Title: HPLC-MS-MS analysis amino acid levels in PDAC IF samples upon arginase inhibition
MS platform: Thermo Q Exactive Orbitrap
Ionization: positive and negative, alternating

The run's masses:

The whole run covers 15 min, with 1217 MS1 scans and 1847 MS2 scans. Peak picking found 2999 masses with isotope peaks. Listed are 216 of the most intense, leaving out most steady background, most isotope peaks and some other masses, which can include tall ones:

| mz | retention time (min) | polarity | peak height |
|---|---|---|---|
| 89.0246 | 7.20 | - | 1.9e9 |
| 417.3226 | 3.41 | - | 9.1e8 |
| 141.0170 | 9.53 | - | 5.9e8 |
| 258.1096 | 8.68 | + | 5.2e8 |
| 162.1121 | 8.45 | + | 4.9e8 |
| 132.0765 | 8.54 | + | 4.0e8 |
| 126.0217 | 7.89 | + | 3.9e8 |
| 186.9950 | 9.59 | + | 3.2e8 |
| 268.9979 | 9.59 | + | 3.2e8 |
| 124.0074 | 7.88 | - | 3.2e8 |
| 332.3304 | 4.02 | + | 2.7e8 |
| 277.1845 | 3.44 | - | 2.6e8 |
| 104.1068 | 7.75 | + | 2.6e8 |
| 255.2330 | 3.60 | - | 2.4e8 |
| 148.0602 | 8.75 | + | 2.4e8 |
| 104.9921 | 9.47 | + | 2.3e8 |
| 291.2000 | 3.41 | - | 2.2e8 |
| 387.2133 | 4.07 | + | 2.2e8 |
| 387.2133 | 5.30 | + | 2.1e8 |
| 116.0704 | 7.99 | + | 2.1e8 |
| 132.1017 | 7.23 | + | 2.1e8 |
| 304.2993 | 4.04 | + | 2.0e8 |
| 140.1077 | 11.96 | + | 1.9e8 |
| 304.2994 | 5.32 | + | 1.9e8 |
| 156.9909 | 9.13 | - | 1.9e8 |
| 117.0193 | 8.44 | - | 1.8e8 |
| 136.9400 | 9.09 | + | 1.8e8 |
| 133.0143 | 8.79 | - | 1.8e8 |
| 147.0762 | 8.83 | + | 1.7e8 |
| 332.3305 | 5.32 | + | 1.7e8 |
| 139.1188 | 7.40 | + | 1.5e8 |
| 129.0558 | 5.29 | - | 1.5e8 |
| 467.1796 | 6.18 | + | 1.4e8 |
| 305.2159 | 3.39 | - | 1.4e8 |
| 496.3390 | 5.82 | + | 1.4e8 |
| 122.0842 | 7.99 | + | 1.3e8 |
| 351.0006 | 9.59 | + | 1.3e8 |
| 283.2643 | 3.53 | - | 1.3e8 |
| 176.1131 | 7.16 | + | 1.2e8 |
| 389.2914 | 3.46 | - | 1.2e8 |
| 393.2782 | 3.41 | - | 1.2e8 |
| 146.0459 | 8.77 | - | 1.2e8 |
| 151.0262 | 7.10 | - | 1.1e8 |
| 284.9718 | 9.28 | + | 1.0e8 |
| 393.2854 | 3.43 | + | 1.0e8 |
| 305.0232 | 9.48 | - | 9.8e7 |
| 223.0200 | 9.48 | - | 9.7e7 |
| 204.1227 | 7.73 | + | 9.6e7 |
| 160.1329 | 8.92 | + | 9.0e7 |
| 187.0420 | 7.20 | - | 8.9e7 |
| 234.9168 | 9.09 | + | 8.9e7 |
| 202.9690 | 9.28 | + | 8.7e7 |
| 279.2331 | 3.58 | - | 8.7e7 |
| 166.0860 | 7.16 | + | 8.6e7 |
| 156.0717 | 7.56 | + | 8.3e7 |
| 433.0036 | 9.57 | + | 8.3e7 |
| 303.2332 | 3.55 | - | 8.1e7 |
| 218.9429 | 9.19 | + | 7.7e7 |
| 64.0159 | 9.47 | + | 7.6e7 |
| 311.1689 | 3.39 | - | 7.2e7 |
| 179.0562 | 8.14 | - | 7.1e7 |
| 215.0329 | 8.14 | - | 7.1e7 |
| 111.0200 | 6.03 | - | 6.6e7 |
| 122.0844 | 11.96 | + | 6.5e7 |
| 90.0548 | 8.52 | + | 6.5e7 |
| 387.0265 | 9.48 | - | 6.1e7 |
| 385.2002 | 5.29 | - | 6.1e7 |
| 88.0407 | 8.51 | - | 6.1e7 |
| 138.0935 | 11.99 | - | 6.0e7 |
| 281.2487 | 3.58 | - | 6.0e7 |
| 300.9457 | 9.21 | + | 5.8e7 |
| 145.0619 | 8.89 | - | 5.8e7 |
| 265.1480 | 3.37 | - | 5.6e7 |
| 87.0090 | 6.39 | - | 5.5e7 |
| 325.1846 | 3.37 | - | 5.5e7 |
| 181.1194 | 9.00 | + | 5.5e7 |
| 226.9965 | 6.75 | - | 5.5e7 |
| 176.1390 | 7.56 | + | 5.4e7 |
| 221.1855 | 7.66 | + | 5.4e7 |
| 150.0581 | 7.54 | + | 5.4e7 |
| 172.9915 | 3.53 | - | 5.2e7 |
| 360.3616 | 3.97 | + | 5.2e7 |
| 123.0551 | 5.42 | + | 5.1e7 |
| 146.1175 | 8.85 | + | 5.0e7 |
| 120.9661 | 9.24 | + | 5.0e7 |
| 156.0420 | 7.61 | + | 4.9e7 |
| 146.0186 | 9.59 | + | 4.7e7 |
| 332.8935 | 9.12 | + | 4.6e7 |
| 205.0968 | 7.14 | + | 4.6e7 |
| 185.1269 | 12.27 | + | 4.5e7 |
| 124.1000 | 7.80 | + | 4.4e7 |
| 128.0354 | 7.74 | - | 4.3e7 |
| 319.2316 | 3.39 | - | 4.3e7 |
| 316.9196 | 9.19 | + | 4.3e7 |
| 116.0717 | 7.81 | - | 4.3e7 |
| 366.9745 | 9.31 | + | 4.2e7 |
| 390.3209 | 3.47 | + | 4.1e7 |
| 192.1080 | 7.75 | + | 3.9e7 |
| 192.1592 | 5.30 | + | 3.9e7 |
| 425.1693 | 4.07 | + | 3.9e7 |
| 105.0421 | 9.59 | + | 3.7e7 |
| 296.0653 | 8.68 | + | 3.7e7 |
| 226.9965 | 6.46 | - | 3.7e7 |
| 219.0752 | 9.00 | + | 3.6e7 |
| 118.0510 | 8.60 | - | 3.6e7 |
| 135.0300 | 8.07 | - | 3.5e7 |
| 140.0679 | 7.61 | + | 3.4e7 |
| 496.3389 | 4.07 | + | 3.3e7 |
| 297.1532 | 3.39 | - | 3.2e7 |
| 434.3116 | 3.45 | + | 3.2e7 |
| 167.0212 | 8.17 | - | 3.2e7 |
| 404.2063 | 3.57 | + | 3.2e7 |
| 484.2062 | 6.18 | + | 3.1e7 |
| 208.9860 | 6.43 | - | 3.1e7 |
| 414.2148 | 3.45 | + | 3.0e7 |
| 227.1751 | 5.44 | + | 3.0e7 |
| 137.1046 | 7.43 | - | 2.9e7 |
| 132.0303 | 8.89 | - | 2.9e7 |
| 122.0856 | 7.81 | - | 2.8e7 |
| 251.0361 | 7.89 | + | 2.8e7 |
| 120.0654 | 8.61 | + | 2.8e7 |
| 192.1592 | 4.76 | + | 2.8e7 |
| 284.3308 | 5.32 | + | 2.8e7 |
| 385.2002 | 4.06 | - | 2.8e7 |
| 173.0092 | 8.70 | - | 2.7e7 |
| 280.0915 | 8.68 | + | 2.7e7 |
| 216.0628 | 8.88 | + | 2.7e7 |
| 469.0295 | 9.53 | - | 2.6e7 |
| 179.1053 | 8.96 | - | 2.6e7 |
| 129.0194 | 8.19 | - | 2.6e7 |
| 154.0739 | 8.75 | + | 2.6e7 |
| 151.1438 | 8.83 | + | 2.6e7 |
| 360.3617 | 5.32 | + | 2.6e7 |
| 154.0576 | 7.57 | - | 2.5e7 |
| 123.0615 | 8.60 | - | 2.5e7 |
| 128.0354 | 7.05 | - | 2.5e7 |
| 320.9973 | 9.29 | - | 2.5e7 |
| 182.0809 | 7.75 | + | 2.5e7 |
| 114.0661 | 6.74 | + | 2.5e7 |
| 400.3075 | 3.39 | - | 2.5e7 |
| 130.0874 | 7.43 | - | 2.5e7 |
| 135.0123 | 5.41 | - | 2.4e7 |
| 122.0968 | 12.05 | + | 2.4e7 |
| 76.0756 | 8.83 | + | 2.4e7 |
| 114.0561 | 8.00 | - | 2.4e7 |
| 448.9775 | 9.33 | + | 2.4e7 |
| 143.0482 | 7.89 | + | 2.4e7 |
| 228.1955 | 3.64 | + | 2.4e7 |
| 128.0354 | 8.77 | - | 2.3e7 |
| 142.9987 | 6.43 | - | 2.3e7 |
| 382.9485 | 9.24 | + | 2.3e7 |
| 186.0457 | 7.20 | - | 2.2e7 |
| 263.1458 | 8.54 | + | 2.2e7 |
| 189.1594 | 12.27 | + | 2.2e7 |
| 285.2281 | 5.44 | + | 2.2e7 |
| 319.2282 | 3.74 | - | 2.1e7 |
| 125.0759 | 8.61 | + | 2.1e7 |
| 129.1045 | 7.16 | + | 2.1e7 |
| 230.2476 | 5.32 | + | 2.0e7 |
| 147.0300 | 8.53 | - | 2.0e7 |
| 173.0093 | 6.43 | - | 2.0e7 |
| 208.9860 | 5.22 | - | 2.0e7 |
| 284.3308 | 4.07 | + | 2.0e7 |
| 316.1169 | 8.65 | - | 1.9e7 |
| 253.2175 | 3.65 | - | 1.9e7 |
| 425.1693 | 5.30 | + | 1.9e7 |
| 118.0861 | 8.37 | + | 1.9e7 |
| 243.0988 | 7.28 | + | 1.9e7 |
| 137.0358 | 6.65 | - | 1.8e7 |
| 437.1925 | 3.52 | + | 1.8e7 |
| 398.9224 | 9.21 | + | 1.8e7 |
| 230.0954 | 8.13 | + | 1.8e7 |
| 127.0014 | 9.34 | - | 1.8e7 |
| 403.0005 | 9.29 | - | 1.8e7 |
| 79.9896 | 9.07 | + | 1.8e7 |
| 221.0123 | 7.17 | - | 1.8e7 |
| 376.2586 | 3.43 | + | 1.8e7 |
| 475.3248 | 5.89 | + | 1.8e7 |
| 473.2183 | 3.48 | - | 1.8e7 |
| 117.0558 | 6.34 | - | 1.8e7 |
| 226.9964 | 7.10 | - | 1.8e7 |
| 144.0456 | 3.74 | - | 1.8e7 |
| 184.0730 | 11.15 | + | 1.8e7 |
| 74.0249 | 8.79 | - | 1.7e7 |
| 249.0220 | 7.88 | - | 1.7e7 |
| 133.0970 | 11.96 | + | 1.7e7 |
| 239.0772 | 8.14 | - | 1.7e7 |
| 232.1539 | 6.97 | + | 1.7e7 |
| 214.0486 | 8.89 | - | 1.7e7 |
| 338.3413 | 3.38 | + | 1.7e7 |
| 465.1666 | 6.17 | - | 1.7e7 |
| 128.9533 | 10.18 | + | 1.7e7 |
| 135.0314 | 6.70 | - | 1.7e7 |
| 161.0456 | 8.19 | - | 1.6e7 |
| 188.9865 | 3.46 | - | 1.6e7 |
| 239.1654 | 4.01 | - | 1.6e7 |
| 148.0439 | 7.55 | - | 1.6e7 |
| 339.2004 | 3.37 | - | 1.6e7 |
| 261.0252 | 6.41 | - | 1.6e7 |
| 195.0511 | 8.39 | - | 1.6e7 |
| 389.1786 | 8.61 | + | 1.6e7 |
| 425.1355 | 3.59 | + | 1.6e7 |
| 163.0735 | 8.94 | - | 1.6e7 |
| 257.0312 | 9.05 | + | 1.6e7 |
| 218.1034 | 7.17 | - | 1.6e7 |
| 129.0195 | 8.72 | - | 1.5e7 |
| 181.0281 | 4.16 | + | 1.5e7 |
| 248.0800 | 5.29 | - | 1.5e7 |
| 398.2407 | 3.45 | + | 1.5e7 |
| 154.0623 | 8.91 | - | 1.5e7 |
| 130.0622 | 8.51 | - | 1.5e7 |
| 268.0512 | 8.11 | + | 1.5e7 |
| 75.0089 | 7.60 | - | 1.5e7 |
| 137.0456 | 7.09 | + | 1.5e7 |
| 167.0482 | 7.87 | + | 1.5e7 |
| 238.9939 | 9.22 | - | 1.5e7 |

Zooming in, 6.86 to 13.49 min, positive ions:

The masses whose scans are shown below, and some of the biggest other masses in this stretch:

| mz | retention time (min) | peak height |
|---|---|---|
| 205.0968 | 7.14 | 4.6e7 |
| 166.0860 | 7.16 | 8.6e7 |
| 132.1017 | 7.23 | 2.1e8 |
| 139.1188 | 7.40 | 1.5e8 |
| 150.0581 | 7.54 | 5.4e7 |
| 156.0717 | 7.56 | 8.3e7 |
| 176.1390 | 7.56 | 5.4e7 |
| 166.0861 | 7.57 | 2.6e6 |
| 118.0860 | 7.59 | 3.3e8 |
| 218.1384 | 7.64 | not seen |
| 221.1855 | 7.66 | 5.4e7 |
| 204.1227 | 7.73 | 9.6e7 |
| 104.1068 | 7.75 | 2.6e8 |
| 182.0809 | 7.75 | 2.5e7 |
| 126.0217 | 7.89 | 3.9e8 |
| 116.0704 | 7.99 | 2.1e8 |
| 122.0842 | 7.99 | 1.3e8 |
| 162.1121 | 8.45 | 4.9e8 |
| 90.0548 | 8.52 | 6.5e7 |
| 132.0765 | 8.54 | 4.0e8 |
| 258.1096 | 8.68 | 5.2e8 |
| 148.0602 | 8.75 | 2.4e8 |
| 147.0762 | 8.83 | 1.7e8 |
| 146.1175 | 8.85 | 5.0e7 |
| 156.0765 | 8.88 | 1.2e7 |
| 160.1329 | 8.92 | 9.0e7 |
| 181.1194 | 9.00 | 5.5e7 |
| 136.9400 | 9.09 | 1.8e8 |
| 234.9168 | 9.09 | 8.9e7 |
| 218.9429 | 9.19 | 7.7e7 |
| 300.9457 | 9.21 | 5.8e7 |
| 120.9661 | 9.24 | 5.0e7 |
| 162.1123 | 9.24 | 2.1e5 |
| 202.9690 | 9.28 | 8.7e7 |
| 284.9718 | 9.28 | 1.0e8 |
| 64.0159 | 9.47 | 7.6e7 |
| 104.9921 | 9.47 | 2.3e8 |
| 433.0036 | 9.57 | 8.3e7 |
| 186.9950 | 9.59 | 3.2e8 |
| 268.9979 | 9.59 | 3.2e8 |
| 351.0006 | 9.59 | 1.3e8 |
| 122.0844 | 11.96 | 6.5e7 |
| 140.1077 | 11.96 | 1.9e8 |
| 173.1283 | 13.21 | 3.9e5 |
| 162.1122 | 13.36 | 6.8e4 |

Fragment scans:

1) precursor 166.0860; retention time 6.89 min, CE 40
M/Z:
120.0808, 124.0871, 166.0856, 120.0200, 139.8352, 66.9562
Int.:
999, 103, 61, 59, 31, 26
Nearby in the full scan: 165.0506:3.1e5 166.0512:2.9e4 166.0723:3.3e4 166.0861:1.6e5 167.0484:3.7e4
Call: Likely formula C9H11NO2 ([M+H]+, ion C9H12NO2+). Estimated probability 0.94.
Assigned peaks: 166.0856: C9H12NO2+ precursor; 120.0808: C8H10N+ (loss of CH2O2)
Chance of each structure for C9H11NO2 [M+H]+: Phenylalanine, NC(Cc1ccccc1)C(=O)O (0.27); none of these (0.73)

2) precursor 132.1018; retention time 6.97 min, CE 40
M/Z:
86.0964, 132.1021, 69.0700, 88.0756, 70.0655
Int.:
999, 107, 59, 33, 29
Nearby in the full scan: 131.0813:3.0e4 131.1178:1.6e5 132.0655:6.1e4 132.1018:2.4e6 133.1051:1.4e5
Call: The ion is C6H14NO2+. Estimated probability 1.00. Likely class: Carboxylic acids and derivatives.
Assigned peaks: 132.1021: C6H14NO2+ precursor; 86.0964: C5H12N+ (loss of CH2O2); 69.0700: C5H9+ (loss of CH5NO2)

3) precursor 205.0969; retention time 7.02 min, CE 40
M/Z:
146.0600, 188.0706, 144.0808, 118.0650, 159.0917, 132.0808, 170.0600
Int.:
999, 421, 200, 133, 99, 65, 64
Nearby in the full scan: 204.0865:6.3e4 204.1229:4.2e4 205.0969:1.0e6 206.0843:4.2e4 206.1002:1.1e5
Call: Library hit: Tryptophan; C11H12N2O2; [M+H]+; NC(Cc1c[nH]c2ccccc12)C(=O)O. (Organoheterocyclic compounds > Indoles and derivatives).
Assigned peaks: 188.0706: C11H10NO2+ (loss of NH3); 170.0600: C11H8NO+ (loss of H2O + NH3); 159.0917: C10H11N2+ tryptophan immonium; 146.0600: C9H8NO+ (loss of C2H5NO); 144.0808: C10H10N+ (loss of CH3NO2); 132.0808: C9H10N+ (piece *Cc1c[nH]c2ccccc12); 118.0650: C8H8N+ (piece *c1c[nH]c2ccccc12)

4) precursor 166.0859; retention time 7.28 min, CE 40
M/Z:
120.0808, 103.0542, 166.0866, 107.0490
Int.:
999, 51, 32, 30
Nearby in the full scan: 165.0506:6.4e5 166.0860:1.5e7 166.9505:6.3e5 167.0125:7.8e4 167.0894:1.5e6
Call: [M+H]+ of C9H11NO2: Phenylalanine, NC(Cc1ccccc1)C(=O)O. Estimated probability 0.94. Likely class: Carboxylic acids and derivatives.
Assigned peaks: 166.0866: C9H12NO2+ precursor; 120.0808: C8H10N+ phenylalanine immonium; 103.0542: C8H7+ (loss of CH5NO2)
Chance of each structure for C9H11NO2 [M+H]+: Phenylalanine, NC(Cc1ccccc1)C(=O)O (0.94); none of these (0.06)

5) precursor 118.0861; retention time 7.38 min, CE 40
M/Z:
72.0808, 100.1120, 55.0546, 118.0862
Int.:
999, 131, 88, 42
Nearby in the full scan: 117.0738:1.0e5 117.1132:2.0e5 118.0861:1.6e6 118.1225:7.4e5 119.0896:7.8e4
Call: The ion is C5H12NO2+. Estimated probability 1.00. Likely class: Carboxylic acids and derivatives.
Assigned peaks: 118.0862: C5H12NO2+ precursor; 72.0808: C4H10N+ (loss of CH2O2); 55.0546: C4H7+ (loss of CH5NO2)

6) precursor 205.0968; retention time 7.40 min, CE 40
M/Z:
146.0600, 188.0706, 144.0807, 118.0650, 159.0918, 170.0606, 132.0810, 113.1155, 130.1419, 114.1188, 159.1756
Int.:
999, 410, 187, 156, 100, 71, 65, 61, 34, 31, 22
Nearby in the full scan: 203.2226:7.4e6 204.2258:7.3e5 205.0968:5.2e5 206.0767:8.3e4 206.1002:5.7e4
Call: [M+H]+ of Tryptophan (C11H12N2O2); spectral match. NC(Cc1c[nH]c2ccccc12)C(=O)O. Belongs to Organoheterocyclic compounds / Indoles and derivatives.
Assigned peaks: 188.0706: C11H10NO2+ (loss of NH3); 170.0606: C11H8NO+ (loss of H2O + NH3); 159.0918: C10H11N2+ tryptophan immonium; 146.0600: C9H8NO+ (loss of C2H5NO); 144.0807: C10H10N+ (loss of CH3NO2); 132.0810: C9H10N+ (piece *Cc1c[nH]c2ccccc12); 118.0650: C8H8N+ (piece *c1c[nH]c2ccccc12)

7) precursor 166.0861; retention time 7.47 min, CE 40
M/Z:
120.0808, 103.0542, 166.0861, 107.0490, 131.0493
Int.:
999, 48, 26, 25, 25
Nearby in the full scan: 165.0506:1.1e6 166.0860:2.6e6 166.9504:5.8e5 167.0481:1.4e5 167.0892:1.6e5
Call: [M+H]+ of C9H11NO2: Phenylalanine, NC(Cc1ccccc1)C(=O)O. Estimated probability 0.94. Likely class: Carboxylic acids and derivatives.
Assigned peaks: 166.0861: C9H12NO2+ precursor; 120.0808: C8H10N+ phenylalanine immonium; 103.0542: C8H7+ (loss of CH5NO2)
Chance of each structure for C9H11NO2 [M+H]+: Phenylalanine, NC(Cc1ccccc1)C(=O)O (0.94); none of these (0.06)

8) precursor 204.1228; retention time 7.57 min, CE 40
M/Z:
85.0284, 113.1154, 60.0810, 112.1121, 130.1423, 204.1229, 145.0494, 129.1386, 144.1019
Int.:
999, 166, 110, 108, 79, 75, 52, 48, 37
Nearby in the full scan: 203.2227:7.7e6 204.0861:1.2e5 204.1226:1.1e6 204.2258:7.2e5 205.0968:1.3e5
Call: The ion is C9H18NO4+. Estimated probability 1.00.
Assigned peaks: 204.1229: C9H18NO4+ precursor; 145.0494: C6H9O4+ (loss of C3H9N); 112.1121: C7H14N+ (loss of C2H4O4); 85.0284: C4H5O2+; 60.0810: C3H10N+

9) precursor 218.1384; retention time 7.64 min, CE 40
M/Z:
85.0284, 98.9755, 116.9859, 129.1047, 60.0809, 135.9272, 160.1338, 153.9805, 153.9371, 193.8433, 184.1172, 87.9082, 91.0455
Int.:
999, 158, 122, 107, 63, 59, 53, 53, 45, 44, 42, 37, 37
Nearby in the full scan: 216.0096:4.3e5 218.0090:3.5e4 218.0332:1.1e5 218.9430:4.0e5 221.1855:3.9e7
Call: The ion is C10H20NO4+. Estimated probability 0.99.
Assigned peaks: 160.1338: C8H18NO2+ (loss of C2H2O2); 85.0284: C4H5O2+; 60.0809: C3H10N+

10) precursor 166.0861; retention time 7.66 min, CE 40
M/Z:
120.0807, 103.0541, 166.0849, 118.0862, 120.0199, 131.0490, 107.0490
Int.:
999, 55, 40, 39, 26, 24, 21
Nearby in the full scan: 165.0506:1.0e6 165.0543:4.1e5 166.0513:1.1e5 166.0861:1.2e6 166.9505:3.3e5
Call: [M+H]+ of C9H11NO2: Phenylalanine, NC(Cc1ccccc1)C(=O)O. Estimated probability 0.93. Likely class: Carboxylic acids and derivatives.
Assigned peaks: 166.0849: C9H12NO2+ precursor; 120.0807: C8H10N+ phenylalanine immonium; 103.0541: C8H7+ (loss of CH5NO2)
Chance of each structure for C9H11NO2 [M+H]+: Phenylalanine, NC(Cc1ccccc1)C(=O)O (0.93); none of these (0.07)

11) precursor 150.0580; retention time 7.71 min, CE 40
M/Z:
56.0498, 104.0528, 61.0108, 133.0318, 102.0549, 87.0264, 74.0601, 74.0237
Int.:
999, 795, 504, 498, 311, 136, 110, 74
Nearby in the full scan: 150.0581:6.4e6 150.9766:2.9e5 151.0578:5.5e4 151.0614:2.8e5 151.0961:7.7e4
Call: Level 2: Methionine | C5H11NO2S | [M+H]+ | CSCCC(N)C(=O)O. (Organic acids and derivatives / Carboxylic acids and derivatives).
Assigned peaks: 133.0318: C5H9O2S+ (loss of NH3); 104.0528: C4H10NS+ (loss of CH2O2); 102.0549: C4H8NO2+ (loss of CH4S); 87.0264: C4H7S+ (loss of CH5NO2); 74.0601: C3H8NO+ (loss of C2H4OS); 74.0237: C2H4NO2+ (loss of C3H8S); 61.0108: C2H5S+ (loss of C3H7NO2); 56.0498: C3H6N+ (loss of C2H6O2S)

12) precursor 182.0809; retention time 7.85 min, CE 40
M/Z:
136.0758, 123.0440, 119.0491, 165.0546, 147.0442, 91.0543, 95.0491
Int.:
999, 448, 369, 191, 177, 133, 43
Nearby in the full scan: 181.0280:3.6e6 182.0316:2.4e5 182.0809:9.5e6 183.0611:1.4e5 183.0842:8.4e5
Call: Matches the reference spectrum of Tyrosine. Formula C9H11NO3, ion [M+H]+, structure NC(Cc1ccc(O)cc1)C(=O)O. Compound class: Organic acids and derivatives > Carboxylic acids and derivatives.
Assigned peaks: 165.0546: C9H9O3+ (loss of NH3); 147.0442: C9H7O2+ (loss of H2O + NH3); 136.0758: C8H10NO+ (loss of CH2O2); 123.0440: C7H7O2+ (loss of C2H5NO); 119.0491: C8H7O+ (loss of CH5NO2); 95.0491: C6H7O+ (loss of C3H5NO2); 91.0543: C7H7+ (loss of C2H5NO3)

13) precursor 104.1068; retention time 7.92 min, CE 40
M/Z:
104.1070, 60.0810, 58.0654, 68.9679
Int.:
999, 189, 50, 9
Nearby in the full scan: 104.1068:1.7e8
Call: The ion is C5H14NO+. Estimated probability 1.00. Likely class: Organonitrogen compounds.
Assigned peaks: 104.1070: C5H14NO+ precursor; 60.0810: C3H10N+ (loss of C2H4O); 58.0654: C3H8N+ (loss of C2H6O)

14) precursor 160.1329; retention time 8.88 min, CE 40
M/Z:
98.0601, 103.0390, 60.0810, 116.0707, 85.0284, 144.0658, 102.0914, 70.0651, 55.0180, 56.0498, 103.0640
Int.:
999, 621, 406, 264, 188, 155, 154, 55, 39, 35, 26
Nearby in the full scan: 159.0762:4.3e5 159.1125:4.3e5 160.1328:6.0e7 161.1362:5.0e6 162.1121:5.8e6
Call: The ion is C8H18NO2+. Estimated probability 0.96.
Assigned peaks: 116.0707: C5H10NO2+ (loss of C3H8); 102.0914: C5H12NO+ (loss of C3H6O); 98.0601: C5H8NO+; 85.0284: C4H5O2+; 70.0651: C4H8N+ (loss of C4H10O2); 60.0810: C3H10N+

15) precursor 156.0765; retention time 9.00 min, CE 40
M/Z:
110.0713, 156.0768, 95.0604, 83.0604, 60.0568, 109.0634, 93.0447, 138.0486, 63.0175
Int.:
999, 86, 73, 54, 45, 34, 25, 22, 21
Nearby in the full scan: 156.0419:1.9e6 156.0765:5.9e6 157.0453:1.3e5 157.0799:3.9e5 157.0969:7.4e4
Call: [M+H]+ of C6H9N3O2, probably histidine, NC(Cc1c[nH]cn1)C(=O)O. Estimated probability 0.90. Likely class: Carboxylic acids and derivatives.
Assigned peaks: 156.0768: C6H10N3O2+ precursor; 110.0713: C5H8N3+ histidine immonium; 95.0604: C5H7N2+ (loss of CH3NO2); 83.0604: C4H7N2+ (piece *Cc1c[nH]cn1)
Chance of each structure for C6H9N3O2 [M+H]+: histidine, NC(Cc1c[nH]cn1)C(=O)O (0.90); none of these (0.10)

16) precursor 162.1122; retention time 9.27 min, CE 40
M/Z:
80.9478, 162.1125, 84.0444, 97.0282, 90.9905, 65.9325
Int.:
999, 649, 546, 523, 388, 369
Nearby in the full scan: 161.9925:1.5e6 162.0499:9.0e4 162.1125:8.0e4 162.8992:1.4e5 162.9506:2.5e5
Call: The ion is C7H16NO3+. A better scan would help confirm this. Much of the strong signal is not assigned to this ion. The spectrum may be mixed.

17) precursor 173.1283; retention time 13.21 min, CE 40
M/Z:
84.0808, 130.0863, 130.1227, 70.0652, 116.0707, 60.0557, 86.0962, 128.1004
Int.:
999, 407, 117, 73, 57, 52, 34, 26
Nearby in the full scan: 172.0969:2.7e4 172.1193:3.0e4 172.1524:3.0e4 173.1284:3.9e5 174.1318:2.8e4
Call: The ion is C8H17N2O2+. Estimated probability 1.00.
Assigned peaks: 130.1227: C7H16NO+ (loss of HNCO); 130.0863: C6H12NO2+ (loss of C2H5N); 116.0707: C5H10NO2+ (loss of C3H7N); 84.0808: C5H10N+ (loss of C3H7NO2); 70.0652: C4H8N+

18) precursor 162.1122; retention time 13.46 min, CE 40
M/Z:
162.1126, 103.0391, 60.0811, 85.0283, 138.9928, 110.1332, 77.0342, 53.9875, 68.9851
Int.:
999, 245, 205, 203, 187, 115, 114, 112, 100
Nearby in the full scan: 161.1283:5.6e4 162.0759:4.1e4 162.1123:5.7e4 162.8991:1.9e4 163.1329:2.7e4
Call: The ion is C7H16NO3+. A better scan would help confirm this. Estimated probability 0.98. The spectrum may be mixed.
Assigned peaks: 162.1126: C7H16NO3+ precursor; 103.0391: C4H7O3+ (loss of C3H9N); 85.0283: C4H5O2+; 60.0811: C3H10N+

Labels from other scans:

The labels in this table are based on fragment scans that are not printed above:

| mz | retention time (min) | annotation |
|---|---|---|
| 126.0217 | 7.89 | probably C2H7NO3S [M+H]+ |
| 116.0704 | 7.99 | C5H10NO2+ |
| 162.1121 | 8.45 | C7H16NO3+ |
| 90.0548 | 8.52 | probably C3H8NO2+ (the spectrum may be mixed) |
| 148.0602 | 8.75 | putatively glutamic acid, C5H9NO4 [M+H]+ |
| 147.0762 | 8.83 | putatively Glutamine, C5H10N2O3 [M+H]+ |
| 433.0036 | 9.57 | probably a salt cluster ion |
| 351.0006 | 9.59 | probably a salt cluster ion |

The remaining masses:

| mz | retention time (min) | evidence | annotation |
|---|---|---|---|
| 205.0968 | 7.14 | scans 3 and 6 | putatively Tryptophan, C11H12N2O2 [M+H]+ |
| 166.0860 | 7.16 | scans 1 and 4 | Phenylalanine, C9H11NO2 [M+H]+ |
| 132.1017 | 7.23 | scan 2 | C6H14NO2+ |
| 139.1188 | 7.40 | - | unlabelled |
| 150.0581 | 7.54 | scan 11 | putatively Methionine, C5H11NO2S [M+H]+ |
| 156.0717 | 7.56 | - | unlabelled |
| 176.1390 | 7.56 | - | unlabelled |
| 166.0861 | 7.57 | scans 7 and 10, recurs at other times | Phenylalanine, C9H11NO2 [M+H]+ (perhaps background, or a peak's tail) |
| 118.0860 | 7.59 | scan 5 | C5H12NO2+ |
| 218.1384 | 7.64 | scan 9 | C10H20NO4+ (not in the survey scan, so doubtful) |
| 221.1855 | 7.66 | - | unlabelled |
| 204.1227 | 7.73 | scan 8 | C9H18NO4+ |
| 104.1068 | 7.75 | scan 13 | C5H14NO+ |
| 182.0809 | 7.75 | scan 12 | putatively Tyrosine, C9H11NO3 [M+H]+ |
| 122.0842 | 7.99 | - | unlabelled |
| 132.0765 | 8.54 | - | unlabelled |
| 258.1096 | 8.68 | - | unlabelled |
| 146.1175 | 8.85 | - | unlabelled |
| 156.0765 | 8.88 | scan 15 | likely histidine, C6H9N3O2 [M+H]+ |
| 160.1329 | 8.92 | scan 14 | C8H18NO2+ |
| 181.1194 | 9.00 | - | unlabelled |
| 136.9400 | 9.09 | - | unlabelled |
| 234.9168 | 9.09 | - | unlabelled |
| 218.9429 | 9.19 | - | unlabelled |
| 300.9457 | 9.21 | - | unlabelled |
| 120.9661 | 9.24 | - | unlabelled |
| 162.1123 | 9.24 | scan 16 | probably C7H16NO3+ (the spectrum may be mixed) |
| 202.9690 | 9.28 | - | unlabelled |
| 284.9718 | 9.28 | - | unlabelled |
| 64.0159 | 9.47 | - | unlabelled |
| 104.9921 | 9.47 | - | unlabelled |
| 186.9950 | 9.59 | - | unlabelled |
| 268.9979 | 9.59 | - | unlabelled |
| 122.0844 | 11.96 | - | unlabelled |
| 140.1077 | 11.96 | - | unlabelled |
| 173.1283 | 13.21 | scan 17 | C8H17N2O2+ |
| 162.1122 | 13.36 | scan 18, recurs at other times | probably C7H16NO3+ (the spectrum may be mixed) (perhaps background, or a peak's tail) |